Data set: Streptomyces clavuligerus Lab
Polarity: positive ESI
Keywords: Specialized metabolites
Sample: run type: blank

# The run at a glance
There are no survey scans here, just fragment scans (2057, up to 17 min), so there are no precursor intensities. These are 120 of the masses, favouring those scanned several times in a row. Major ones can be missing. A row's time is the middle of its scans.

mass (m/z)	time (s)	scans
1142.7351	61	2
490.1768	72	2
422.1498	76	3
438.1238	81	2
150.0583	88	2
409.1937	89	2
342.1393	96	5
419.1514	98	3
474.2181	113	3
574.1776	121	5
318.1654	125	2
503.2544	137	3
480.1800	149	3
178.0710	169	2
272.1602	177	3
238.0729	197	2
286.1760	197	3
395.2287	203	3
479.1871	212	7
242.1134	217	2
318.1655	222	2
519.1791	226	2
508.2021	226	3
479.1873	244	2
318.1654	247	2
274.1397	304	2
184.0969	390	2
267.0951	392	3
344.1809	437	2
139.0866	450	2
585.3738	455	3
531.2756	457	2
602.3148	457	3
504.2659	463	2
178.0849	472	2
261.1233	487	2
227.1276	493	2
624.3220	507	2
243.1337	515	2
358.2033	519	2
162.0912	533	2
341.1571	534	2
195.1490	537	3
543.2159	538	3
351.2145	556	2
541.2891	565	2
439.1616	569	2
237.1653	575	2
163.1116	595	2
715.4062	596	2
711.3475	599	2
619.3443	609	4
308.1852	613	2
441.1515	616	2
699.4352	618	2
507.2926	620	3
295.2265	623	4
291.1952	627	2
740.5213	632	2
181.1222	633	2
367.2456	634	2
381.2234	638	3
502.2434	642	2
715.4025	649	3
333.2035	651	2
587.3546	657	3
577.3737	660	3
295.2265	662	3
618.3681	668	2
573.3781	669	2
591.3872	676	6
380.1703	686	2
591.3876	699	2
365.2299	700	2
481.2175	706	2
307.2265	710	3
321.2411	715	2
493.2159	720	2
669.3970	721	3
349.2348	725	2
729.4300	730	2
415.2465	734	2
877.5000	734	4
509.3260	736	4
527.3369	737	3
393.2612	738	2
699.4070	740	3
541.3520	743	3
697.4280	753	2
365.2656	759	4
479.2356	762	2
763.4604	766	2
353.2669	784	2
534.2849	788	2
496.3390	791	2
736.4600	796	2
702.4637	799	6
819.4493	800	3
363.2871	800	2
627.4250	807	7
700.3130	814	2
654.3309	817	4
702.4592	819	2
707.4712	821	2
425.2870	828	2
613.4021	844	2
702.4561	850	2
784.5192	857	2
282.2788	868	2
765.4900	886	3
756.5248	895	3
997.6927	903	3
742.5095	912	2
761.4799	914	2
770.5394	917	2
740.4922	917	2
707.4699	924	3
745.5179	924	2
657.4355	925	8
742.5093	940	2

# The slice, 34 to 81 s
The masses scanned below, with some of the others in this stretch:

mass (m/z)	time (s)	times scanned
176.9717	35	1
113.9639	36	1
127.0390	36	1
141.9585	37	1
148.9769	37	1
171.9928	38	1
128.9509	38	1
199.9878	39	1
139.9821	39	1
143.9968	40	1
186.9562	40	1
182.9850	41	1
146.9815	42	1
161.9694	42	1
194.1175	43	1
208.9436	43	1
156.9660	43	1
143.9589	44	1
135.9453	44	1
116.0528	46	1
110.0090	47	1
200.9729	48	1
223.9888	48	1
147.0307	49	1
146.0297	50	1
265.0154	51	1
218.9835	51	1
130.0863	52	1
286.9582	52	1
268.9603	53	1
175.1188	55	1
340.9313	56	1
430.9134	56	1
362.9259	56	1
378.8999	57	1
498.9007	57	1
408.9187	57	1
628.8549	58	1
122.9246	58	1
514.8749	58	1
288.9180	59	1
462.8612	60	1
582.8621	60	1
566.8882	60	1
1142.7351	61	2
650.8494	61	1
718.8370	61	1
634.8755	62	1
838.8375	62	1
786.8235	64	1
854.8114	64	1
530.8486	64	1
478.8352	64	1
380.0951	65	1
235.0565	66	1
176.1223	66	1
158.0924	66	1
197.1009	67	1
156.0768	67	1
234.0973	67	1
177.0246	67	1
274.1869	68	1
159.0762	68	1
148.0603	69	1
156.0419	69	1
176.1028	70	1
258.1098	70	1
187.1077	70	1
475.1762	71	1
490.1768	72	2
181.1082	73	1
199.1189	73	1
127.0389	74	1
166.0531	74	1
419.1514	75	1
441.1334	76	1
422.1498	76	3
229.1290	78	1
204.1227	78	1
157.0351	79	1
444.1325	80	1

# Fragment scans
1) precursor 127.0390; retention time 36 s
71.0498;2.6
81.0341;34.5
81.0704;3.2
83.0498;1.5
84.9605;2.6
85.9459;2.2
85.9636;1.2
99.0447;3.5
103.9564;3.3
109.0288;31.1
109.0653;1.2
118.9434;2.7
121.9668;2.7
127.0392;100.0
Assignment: Ion formula C6H7O3+; adduct and structure open. Estimated probability 1.00.
Peak assignments:
  71.0498 = C4H7O+ (loss of C2O2)
  81.0341 = C5H5O+ (loss of CH2O2)
  83.0498 = C5H7O+ (loss of CO2)
  99.0447 = C5H7O2+ (loss of CO)
  109.0288 = C6H5O2+ (loss of H2O)
  127.0392 = precursor

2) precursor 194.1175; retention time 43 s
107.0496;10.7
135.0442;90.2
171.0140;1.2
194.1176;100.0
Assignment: Ion formula C11H16NO2+; adduct and structure open. Estimated probability 0.99.
Peak assignments:
  107.0496 = C7H7O+ (loss of C4H9NO)
  135.0442 = C8H7O2+ (loss of C3H9N)
  194.1176 = precursor

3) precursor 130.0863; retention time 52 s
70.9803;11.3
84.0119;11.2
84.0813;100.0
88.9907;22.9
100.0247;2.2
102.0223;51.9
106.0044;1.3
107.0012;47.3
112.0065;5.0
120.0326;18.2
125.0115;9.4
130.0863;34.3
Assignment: Likely formula C6H11NO2 ([M+H]+, ion C6H12NO2+).

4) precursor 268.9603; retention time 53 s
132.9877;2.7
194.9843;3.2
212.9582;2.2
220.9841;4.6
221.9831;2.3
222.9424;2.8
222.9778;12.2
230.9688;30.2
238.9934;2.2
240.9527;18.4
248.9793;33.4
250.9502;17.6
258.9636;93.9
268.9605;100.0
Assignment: Likely inorganic or metal-containing ion. Estimated probability 0.80.

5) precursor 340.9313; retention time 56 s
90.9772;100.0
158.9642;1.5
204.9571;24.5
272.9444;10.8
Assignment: Likely inorganic or metal-containing ion. Estimated probability 0.80.

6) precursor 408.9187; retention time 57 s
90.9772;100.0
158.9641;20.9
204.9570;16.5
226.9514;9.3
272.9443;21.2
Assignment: Likely inorganic or metal-containing ion. Estimated probability 0.80.

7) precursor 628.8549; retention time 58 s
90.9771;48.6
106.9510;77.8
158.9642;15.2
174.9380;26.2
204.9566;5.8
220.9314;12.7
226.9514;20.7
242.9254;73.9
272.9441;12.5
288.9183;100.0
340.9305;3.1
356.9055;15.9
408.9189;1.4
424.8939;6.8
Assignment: Likely inorganic or metal-containing ion. Estimated probability 0.80.

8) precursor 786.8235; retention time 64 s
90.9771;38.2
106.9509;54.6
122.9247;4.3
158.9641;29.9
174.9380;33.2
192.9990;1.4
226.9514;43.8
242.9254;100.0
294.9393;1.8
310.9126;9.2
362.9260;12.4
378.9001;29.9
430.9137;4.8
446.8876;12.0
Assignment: Reads as salt cluster ion (C11H7O18F6Na9K+). Estimated probability 0.91.

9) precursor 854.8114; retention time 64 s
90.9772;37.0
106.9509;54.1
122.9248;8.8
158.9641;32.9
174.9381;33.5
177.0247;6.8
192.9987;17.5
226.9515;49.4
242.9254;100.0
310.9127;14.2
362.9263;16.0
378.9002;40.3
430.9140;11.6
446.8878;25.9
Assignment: Reads as salt cluster ion (C12H12O24Na12K+). Estimated probability 0.93.

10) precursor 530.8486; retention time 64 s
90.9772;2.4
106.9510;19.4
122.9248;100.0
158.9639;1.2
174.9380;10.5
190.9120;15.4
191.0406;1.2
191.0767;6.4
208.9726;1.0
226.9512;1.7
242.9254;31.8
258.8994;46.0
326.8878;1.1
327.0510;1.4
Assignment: Likely inorganic or metal-containing ion. Estimated probability 0.80.

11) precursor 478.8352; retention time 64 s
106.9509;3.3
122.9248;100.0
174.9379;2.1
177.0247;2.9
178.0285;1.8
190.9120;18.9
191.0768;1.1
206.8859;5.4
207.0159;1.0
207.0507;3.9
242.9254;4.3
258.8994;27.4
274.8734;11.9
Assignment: Likely inorganic or metal-containing ion. Estimated probability 0.80.

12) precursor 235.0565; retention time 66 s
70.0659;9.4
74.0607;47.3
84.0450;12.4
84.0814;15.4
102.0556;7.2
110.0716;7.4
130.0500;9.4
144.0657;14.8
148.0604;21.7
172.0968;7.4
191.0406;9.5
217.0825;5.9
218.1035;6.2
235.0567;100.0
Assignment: Ion formula C6H13KN4NaO2+; adduct and structure open. This ion alone may not settle the call. Estimated probability 0.91.
Peak assignments:
  70.0659 = C4H8N+ (loss of C2H5KN3NaO2)
  74.0607 = C3H8NO+ (loss of C3H5KN3NaO)
  84.0450 = C4H6NO+ (loss of C2H7KN3NaO)
  84.0814 = C5H10N+ (loss of CH3KN3NaO2)
  102.0556 = C4H8NO2+ (loss of C2H5KN3Na)
  110.0716 = C5H8N3+
  235.0567 = precursor

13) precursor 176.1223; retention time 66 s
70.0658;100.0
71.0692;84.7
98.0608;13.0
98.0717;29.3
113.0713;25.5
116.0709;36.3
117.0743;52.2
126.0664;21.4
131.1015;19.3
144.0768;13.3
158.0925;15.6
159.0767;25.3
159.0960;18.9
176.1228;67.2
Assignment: Likely Arginine, NC(N)=NCCCC(N)C(=O)O (C6H14N4O2, [M+H]+). Estimated probability 0.79. Class: Carboxylic acids and derivatives. The selected precursor is its M+1 isotope peak.

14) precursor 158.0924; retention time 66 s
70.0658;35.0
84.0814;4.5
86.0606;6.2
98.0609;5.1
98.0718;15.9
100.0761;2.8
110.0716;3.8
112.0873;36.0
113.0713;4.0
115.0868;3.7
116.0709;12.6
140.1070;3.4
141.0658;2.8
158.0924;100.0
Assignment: Ion formula C6H12N3O2+; adduct and structure open. Estimated probability 1.00. Class: Carboxylic acids and derivatives.
Peak assignments:
  70.0658 = C4H8N+ (loss of C2H4N2O2)
  84.0814 = C5H10N+ (loss of CH2N2O2)
  86.0606 = C4H8NO+ (loss of C2H4N2O)
  98.0609 = C5H8NO+ (loss of CH4N2O)
  98.0718 = C4H8N3+ (loss of C2H4O2)
  110.0716 = C5H8N3+ (loss of CH4O2)
  112.0873 = C5H10N3+ (loss of CH2O2)
  113.0713 = C5H9N2O+ (loss of CH3NO)
  115.0868 = C5H11N2O+ (loss of HNCO)
  116.0709 = C5H10NO2+ (loss of CH2N2)
  141.0658 = C6H9N2O2+ (loss of NH3)
  158.0924 = precursor

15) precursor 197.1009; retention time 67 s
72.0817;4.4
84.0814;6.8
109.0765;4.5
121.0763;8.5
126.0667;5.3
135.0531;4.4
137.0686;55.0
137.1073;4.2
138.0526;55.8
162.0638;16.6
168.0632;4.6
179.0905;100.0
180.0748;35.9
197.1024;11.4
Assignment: Neutral formula C6H14N4O2 ([M+Na]+); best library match Arginine, SMILES N=C(N)NCCCC(N)C(=O)O. Belongs to Organic acids and derivatives > Carboxylic acids and derivatives.
Peak assignments:
  135.0531 = C5H8N2NaO+ (loss of CH6N2O)
  137.0686 = C5H10N2NaO+ (loss of CH4N2O)
  138.0526 = C5H9NNaO2+ (loss of CH5N3)
  179.0905 = C6H12N4NaO+ (loss of H2O)
  180.0748 = C6H11N3NaO2+ (loss of NH3)
  197.1024 = precursor

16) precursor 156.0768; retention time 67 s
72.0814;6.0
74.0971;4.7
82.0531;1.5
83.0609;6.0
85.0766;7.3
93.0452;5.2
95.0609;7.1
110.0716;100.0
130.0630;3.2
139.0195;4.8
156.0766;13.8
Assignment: [M+H]+, C6H9N3O2, NC(Cc1cnc[nH]1)C(=O)O, histidine [level 2]. Belongs to Organic acids and derivatives > Carboxylic acids and derivatives.
Peak assignments:
  83.0609 = C4H7N2+ (loss of C2H3NO2)
  93.0452 = C5H5N2+ (loss of CH5NO2)
  95.0609 = C5H7N2+ (loss of CH3NO2)
  110.0716 = C5H8N3+ histidine immonium
  156.0766 = precursor

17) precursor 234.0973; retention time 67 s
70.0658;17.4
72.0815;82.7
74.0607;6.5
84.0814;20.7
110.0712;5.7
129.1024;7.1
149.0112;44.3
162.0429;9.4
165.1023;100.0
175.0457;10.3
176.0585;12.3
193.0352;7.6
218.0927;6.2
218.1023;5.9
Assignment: Ion formula probably C9H16NO6+.

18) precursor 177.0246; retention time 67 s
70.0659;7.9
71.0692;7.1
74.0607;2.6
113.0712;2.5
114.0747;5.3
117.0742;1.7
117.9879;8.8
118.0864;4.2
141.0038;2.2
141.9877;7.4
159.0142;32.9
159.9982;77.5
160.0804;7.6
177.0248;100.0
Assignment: Neutral losses: NH3 to 159.9982, H2O to 159.0142. Tentative formulas, best first: C4H6FN4OS+ 0.76. If right, neutral C4H5FN4OS, [M+H]+. Assuming C4H6FN4OS+: assigned ions: 159.9982 C4H3FN3OS+, 159.0142 C4H4FN4S+, 141.9877 C4HFN3S+. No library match.

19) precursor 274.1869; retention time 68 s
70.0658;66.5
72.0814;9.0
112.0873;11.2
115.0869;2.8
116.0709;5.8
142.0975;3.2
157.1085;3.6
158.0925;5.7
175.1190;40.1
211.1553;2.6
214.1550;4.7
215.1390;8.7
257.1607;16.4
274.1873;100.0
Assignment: Likely formula C11H23N5O3 ([M+H]+, ion C11H24N5O3+). Estimated probability 0.98. Class: Carboxylic acids and derivatives.
Peak assignments:
  70.0658 = C4H8N+
  72.0814 = C4H10N+
  112.0873 = C5H10N3+ (loss of C6H14N2O3)
  115.0869 = C5H11N2O+ (loss of C6H13N3O2)
  116.0709 = C5H10NO2+ (loss of C6H14N4O)
  142.0975 = C6H12N3O+ (loss of C5H12N2O2)
  157.1085 = C6H13N4O+ (loss of C5H11NO2)
  158.0925 = C6H12N3O2+ (loss of C5H12N2O)
  175.1190 = C6H15N4O2+ (loss of C5H9NO)
  214.1550 = C10H20N3O2+ (loss of CH4N2O)
  215.1390 = C10H19N2O3+ (loss of CH5N3)
  257.1607 = C11H21N4O3+ (loss of NH3)
  274.1873 = precursor
Chance of each structure for C11H23N5O3 [M+H]+:
  Arg-Val, CC(C)C(NC(=O)C(N)CCCNC(=N)N)C(=O)O, p=0.20
  not listed, p=0.80

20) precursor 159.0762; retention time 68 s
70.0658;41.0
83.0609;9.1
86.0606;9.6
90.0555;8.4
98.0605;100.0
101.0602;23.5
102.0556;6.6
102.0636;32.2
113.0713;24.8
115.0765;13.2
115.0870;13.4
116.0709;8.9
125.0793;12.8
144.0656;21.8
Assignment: Ion formula C6H11N2O3+; adduct and structure open. Estimated probability 0.98.
Peak assignments:
  70.0658 = C4H8N+ (loss of C2H3NO3)
  83.0609 = C4H7N2+ (loss of C2H4O3)
  86.0606 = C4H8NO+ (loss of C2H3NO2)
  90.0555 = C3H8NO2+ (loss of C3H3NO)
  98.0605 = C5H8NO+ (loss of CH3NO2)
  101.0602 = C5H9O2+ (loss of CH2N2O)
  102.0556 = C4H8NO2+ (loss of C2H3NO)
  113.0713 = C5H9N2O+ (loss of CH2O2)
  115.0870 = C5H11N2O+ (loss of CO2)
  116.0709 = C5H10NO2+ (loss of HNCO)

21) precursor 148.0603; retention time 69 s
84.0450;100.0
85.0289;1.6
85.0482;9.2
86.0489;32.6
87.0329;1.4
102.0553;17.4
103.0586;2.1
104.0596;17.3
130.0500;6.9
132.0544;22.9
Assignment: Likely glutamic acid, NC(CCC(=O)O)C(=O)O (C5H9NO4, [M+H]+). Estimated probability 0.84. Class: Carboxylic acids and derivatives.
Peak assignments:
  84.0450 = C4H6NO+ (loss of CH2O2 + H2O)
  102.0553 = C4H8NO2+ (loss of CH2O2)
  130.0500 = C5H8NO3+ (loss of H2O)
Chance of each structure for C5H9NO4 [M+H]+:
  glutamic acid, NC(CCC(=O)O)C(=O)O, p=0.84
  not listed, p=0.16

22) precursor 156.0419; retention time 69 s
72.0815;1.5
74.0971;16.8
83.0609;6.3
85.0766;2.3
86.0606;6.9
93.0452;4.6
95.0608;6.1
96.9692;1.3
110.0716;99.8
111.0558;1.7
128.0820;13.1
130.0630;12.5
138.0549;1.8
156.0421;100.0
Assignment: No confident formula. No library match.

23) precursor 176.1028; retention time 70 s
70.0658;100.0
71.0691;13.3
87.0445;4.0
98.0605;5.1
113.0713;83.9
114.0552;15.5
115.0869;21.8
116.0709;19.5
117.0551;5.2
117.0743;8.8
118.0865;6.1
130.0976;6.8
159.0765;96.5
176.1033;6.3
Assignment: Putatively Citrulline (C6H13N3O3, [M+H]+): NC(=O)NCCCC(N)C(=O)O Regioisomers cannot be ruled out by MS2. Belongs to Organic acids and derivatives > Carboxylic acids and derivatives.
Peak assignments:
  70.0658 = C4H8N+ (loss of C2H6N2O3)
  113.0713 = C5H9N2O+ (loss of CH5NO2)
  114.0552 = C5H8NO2+ (loss of CH6N2O)
  115.0869 = C5H11N2O+ (loss of CH3NO2)
  116.0709 = C5H10NO2+ (loss of CH4N2O)
  130.0976 = C5H12N3O+ (loss of CH2O2)
  159.0765 = C6H11N2O3+ (loss of NH3)
  176.1033 = precursor

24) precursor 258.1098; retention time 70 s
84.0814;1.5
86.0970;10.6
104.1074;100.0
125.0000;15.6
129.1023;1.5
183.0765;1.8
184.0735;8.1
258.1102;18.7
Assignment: Tentative formulas, best first: C8H21NO6P+ 0.64; C10H21KNO4+ 0.16. Assuming C8H21NO6P+: peaks explained: 184.0735 C5H15NO4P+, 125.0000 C2H6O4P+, 104.1074 C5H14NO+, 86.0970 C5H12N+. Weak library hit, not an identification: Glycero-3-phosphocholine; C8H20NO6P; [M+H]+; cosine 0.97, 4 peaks.

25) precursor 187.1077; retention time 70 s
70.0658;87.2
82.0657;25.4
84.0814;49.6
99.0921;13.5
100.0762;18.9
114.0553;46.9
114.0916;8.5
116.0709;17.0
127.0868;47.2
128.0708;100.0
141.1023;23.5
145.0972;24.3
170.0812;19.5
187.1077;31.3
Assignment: Ion formula C8H15N2O3+; adduct and structure open. Estimated probability 0.99. Class: Carboxylic acids and derivatives.
Peak assignments:
  70.0658 = C4H8N+ (loss of C4H7NO3)
  82.0657 = C5H8N+ (loss of C3H7NO3)
  84.0814 = C5H10N+ (loss of C3H5NO3)
  99.0921 = C5H11N2+ (loss of C3H4O3)
  100.0762 = C5H10NO+ (loss of C3H5NO2)
  114.0553 = C5H8NO2+ (loss of C3H7NO)
  114.0916 = C6H12NO+ (loss of C2H3NO2)
  116.0709 = C5H10NO2+ (loss of C3H5NO)
  127.0868 = C6H11N2O+ (loss of C2H4O2)
  128.0708 = C6H10NO2+ (loss of C2H5NO)
  141.1023 = C7H13N2O+ (loss of CH2O2)
  145.0972 = C6H13N2O2+ (loss of C2H2O)
  170.0812 = C8H12NO3+ (loss of NH3)
  187.1077 = precursor

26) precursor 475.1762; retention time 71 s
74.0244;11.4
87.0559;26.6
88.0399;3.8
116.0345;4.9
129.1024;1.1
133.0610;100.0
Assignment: By mass alone: 87.0559 C3H7N2O+, 74.0244 C2H4NO2+. Tentative formulas, best first: C29H23N4O3+ 0.18. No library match.

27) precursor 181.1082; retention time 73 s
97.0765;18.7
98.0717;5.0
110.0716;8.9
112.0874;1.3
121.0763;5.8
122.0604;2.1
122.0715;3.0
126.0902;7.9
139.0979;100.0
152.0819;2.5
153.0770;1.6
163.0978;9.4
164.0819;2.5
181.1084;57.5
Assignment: Ion formula C8H13N4O+; adduct and structure open. Estimated probability 1.00.
Peak assignments:
  97.0765 = C5H9N2+ (loss of C3H4N2O)
  98.0717 = C4H8N3+ (loss of C4H5NO)
  110.0716 = C5H8N3+ (loss of C3H5NO)
  121.0763 = C7H9N2+ (loss of CH4N2O)
  139.0979 = C6H11N4+ (loss of C2H2O)
  163.0978 = C8H11N4+ (loss of H2O)
  181.1084 = precursor

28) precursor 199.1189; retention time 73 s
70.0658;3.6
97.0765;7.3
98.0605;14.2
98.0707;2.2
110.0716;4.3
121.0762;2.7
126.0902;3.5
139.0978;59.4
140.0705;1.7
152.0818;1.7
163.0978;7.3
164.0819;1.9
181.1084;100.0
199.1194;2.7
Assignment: Likely formula C8H14N4O2 ([M+H]+, ion C8H15N4O2+). Estimated probability 0.88.
Peak assignments:
  97.0765 = C5H9N2+ (loss of C3H6N2O2)
  98.0605 = C5H8NO+ (loss of C3H7N3O)
  110.0716 = C5H8N3+ (loss of C3H7NO2)
  139.0978 = C6H11N4+ (loss of C2H4O2)
  163.0978 = C8H11N4+ (loss of 2 H2O)
  181.1084 = C8H13N4O+ (loss of H2O)
  199.1194 = precursor

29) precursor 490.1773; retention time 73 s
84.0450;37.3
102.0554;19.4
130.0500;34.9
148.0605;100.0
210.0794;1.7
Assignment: Reads as magnesium adduct ion (MgC17H30N4O11+). Estimated probability 0.56.

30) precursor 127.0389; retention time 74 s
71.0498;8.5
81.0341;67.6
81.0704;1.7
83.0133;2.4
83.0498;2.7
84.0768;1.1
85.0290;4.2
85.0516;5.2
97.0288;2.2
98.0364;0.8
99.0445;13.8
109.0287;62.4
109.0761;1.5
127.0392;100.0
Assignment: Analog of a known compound (Cc1cc(O)c(C)o1); mass difference +13.9793, +O -H2. 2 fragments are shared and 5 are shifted. That gives C6H6O3 ([M+H]+). Reads as CH2 oxidized to a carbonyl. The scaffold is a hypothesis.
Peak assignments:
  71.0498 = C4H7O+ (loss of C2O2)
  81.0341 = C5H5O+ (loss of CH2O2)
  83.0133 = C4H3O2+ (loss of C2H4O)
  85.0290 = C4H5O2+ (loss of C2H2O)
  99.0445 = C5H7O2+ (loss of CO)
  109.0287 = C6H5O2+ (loss of H2O)
  127.0392 = precursor

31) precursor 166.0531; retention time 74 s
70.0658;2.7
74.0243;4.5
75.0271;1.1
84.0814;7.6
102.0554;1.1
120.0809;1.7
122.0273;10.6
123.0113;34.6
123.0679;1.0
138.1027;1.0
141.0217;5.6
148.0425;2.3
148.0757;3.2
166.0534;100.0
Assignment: Ion formula probably C5H12NO3S+. Estimated probability 0.63.
Peak assignments:
  70.0658 = C4H8N+ (loss of CH4O3S)
  74.0243 = C2H4NO2+ (loss of C3H8OS)
  84.0814 = C5H10N+ (loss of H2O3S)
  122.0273 = C3H8NO2S+ (loss of C2H4O)
  123.0113 = C3H7O3S+ (loss of C2H5N)
  148.0425 = C5H10NO2S+ (loss of H2O)
  166.0534 = precursor

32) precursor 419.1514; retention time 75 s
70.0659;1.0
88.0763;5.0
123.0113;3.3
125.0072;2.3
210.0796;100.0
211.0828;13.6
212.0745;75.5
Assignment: Ion formula C14H31N2O8S2+; adduct and structure open. Estimated probability 0.97. Class: Oxazinanes.
Peak assignments:
  88.0763 = C4H10NO+
  210.0796 = C7H16NO4S+
  212.0745 = C10H14NO2S+

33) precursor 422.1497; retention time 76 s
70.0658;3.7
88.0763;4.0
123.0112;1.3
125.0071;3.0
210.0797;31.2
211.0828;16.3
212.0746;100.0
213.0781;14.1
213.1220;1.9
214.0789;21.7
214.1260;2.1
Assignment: No confident formula. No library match.

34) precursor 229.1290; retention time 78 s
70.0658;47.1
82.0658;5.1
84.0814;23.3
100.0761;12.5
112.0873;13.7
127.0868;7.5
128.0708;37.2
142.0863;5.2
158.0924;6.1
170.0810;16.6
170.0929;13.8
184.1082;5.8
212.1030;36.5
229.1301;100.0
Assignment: Likely formula C9H16N4O3 ([M+H]+, ion C9H17N4O3+). Estimated probability 0.77. Class: Carboxylic acids and derivatives.
Peak assignments:
  70.0658 = C4H8N+ (loss of C5H9N3O3)
  82.0658 = C5H8N+ (loss of C4H9N3O3)
  84.0814 = C5H10N+ (loss of C4H7N3O3)
  100.0761 = C5H10NO+ (loss of C4H7N3O2)
  112.0873 = C5H10N3+ (loss of C4H7NO3)
  127.0868 = C6H11N2O+ (loss of C3H6N2O2)
  128.0708 = C6H10NO2+ (loss of C3H7N3O)
  142.0863 = C7H12NO2+ (loss of C2H5N3O)
  158.0924 = C6H12N3O2+ (loss of C3H5NO)
  170.0810 = C8H12NO3+ (loss of CH5N3)
  170.0929 = C7H12N3O2+ (loss of C2H5NO)
  184.1082 = C8H14N3O2+ (loss of CH3NO)
  212.1030 = C9H14N3O3+ (loss of NH3)
  229.1301 = precursor

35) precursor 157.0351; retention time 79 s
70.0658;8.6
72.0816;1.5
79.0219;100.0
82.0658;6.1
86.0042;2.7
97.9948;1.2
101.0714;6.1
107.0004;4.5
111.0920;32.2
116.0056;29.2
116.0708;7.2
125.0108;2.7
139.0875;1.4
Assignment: Ion formula probably C4H13O2S2+. This spectrum alone may not be enough to confirm it. Estimated probability 0.83.
Peak assignments:
  79.0219 = C2H7OS+ (loss of C2H6OS)

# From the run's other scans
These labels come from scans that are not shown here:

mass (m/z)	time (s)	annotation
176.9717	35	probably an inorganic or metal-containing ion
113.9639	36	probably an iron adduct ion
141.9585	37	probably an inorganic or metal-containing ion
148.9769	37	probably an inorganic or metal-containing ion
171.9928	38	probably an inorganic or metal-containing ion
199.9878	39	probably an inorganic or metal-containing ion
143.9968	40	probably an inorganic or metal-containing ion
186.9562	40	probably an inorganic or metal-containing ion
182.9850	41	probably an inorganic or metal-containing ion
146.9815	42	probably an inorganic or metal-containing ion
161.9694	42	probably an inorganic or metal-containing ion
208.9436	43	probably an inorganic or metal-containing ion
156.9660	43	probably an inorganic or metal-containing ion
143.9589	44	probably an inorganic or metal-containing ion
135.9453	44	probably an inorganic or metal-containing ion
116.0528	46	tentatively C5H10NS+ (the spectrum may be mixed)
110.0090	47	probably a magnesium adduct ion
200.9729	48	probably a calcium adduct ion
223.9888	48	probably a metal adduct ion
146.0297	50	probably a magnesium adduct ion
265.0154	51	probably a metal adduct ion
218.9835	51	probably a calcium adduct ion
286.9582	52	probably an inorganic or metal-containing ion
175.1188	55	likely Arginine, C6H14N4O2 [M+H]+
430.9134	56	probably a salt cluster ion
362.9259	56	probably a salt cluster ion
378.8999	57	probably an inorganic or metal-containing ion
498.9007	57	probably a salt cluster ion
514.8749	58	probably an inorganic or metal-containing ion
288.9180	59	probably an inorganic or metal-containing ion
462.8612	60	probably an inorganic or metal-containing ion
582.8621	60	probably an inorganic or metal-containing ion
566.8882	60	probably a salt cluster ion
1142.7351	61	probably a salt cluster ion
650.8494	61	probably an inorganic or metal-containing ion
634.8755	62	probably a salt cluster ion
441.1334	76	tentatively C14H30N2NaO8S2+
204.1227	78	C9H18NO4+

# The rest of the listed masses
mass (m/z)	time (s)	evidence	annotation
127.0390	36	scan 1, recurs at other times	C6H7O3+ (perhaps background, or a peak's tail)
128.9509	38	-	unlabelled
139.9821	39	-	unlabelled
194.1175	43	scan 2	C11H16NO2+
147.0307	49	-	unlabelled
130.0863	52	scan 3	probably C6H11NO2 [M+H]+
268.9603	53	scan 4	probably an inorganic or metal-containing ion
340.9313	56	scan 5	probably an inorganic or metal-containing ion
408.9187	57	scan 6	probably an inorganic or metal-containing ion
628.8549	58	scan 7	probably an inorganic or metal-containing ion
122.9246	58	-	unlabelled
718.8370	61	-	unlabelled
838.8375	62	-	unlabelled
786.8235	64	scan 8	probably a salt cluster ion
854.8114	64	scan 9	probably a salt cluster ion
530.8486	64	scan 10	probably an inorganic or metal-containing ion
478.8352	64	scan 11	probably an inorganic or metal-containing ion
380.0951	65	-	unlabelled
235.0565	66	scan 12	probably C6H13KN4NaO2+
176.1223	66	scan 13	perhaps an isotope peak of C6H15N4O2+
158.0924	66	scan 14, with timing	probably [M+H-H2O]+ of the molecule that gives 176.1028 (putatively Citrulline)
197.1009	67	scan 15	putatively Arginine, C6H14N4O2 [M+Na]+
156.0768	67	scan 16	putatively histidine, C6H9N3O2 [M+H]+
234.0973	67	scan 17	tentatively C9H16NO6+
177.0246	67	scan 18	unlabelled
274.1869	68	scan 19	probably C11H23N5O3 [M+H]+
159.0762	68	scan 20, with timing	probably [M+H-NH3]+ of the molecule that gives 176.1028 (putatively Citrulline)
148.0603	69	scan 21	likely glutamic acid, C5H9NO4 [M+H]+
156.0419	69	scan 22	unlabelled
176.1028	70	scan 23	putatively Citrulline, C6H13N3O3 [M+H]+
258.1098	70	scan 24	unlabelled
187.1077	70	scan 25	C8H15N2O3+
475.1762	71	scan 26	unlabelled
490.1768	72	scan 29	probably a magnesium adduct ion
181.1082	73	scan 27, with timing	probably [M+H-H2O]+ of the molecule that gives 199.1189 (C8H14N4O2)
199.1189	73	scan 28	probably C8H14N4O2 [M+H]+
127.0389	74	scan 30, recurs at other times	probably C6H6O3 [M+H]+ (perhaps background, or a peak's tail)
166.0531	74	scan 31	tentatively C5H12NO3S+
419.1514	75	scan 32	C14H31N2O8S2+
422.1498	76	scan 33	unlabelled
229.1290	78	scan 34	probably C9H16N4O3 [M+H]+
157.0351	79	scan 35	tentatively C4H13O2S2+
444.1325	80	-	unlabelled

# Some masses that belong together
- At 70 s, 3 masses probably come from one molecule, putatively Citrulline (C6H13N3O3): 176.1028 [M+H]+, 158.0924 [M+H-H2O]+ and 159.0762 [M+H-NH3]+.
- At 73 s, 2 masses probably come from one molecule, C8H14N4O2: 199.1189 [M+H]+ and 181.1082 [M+H-H2O]+.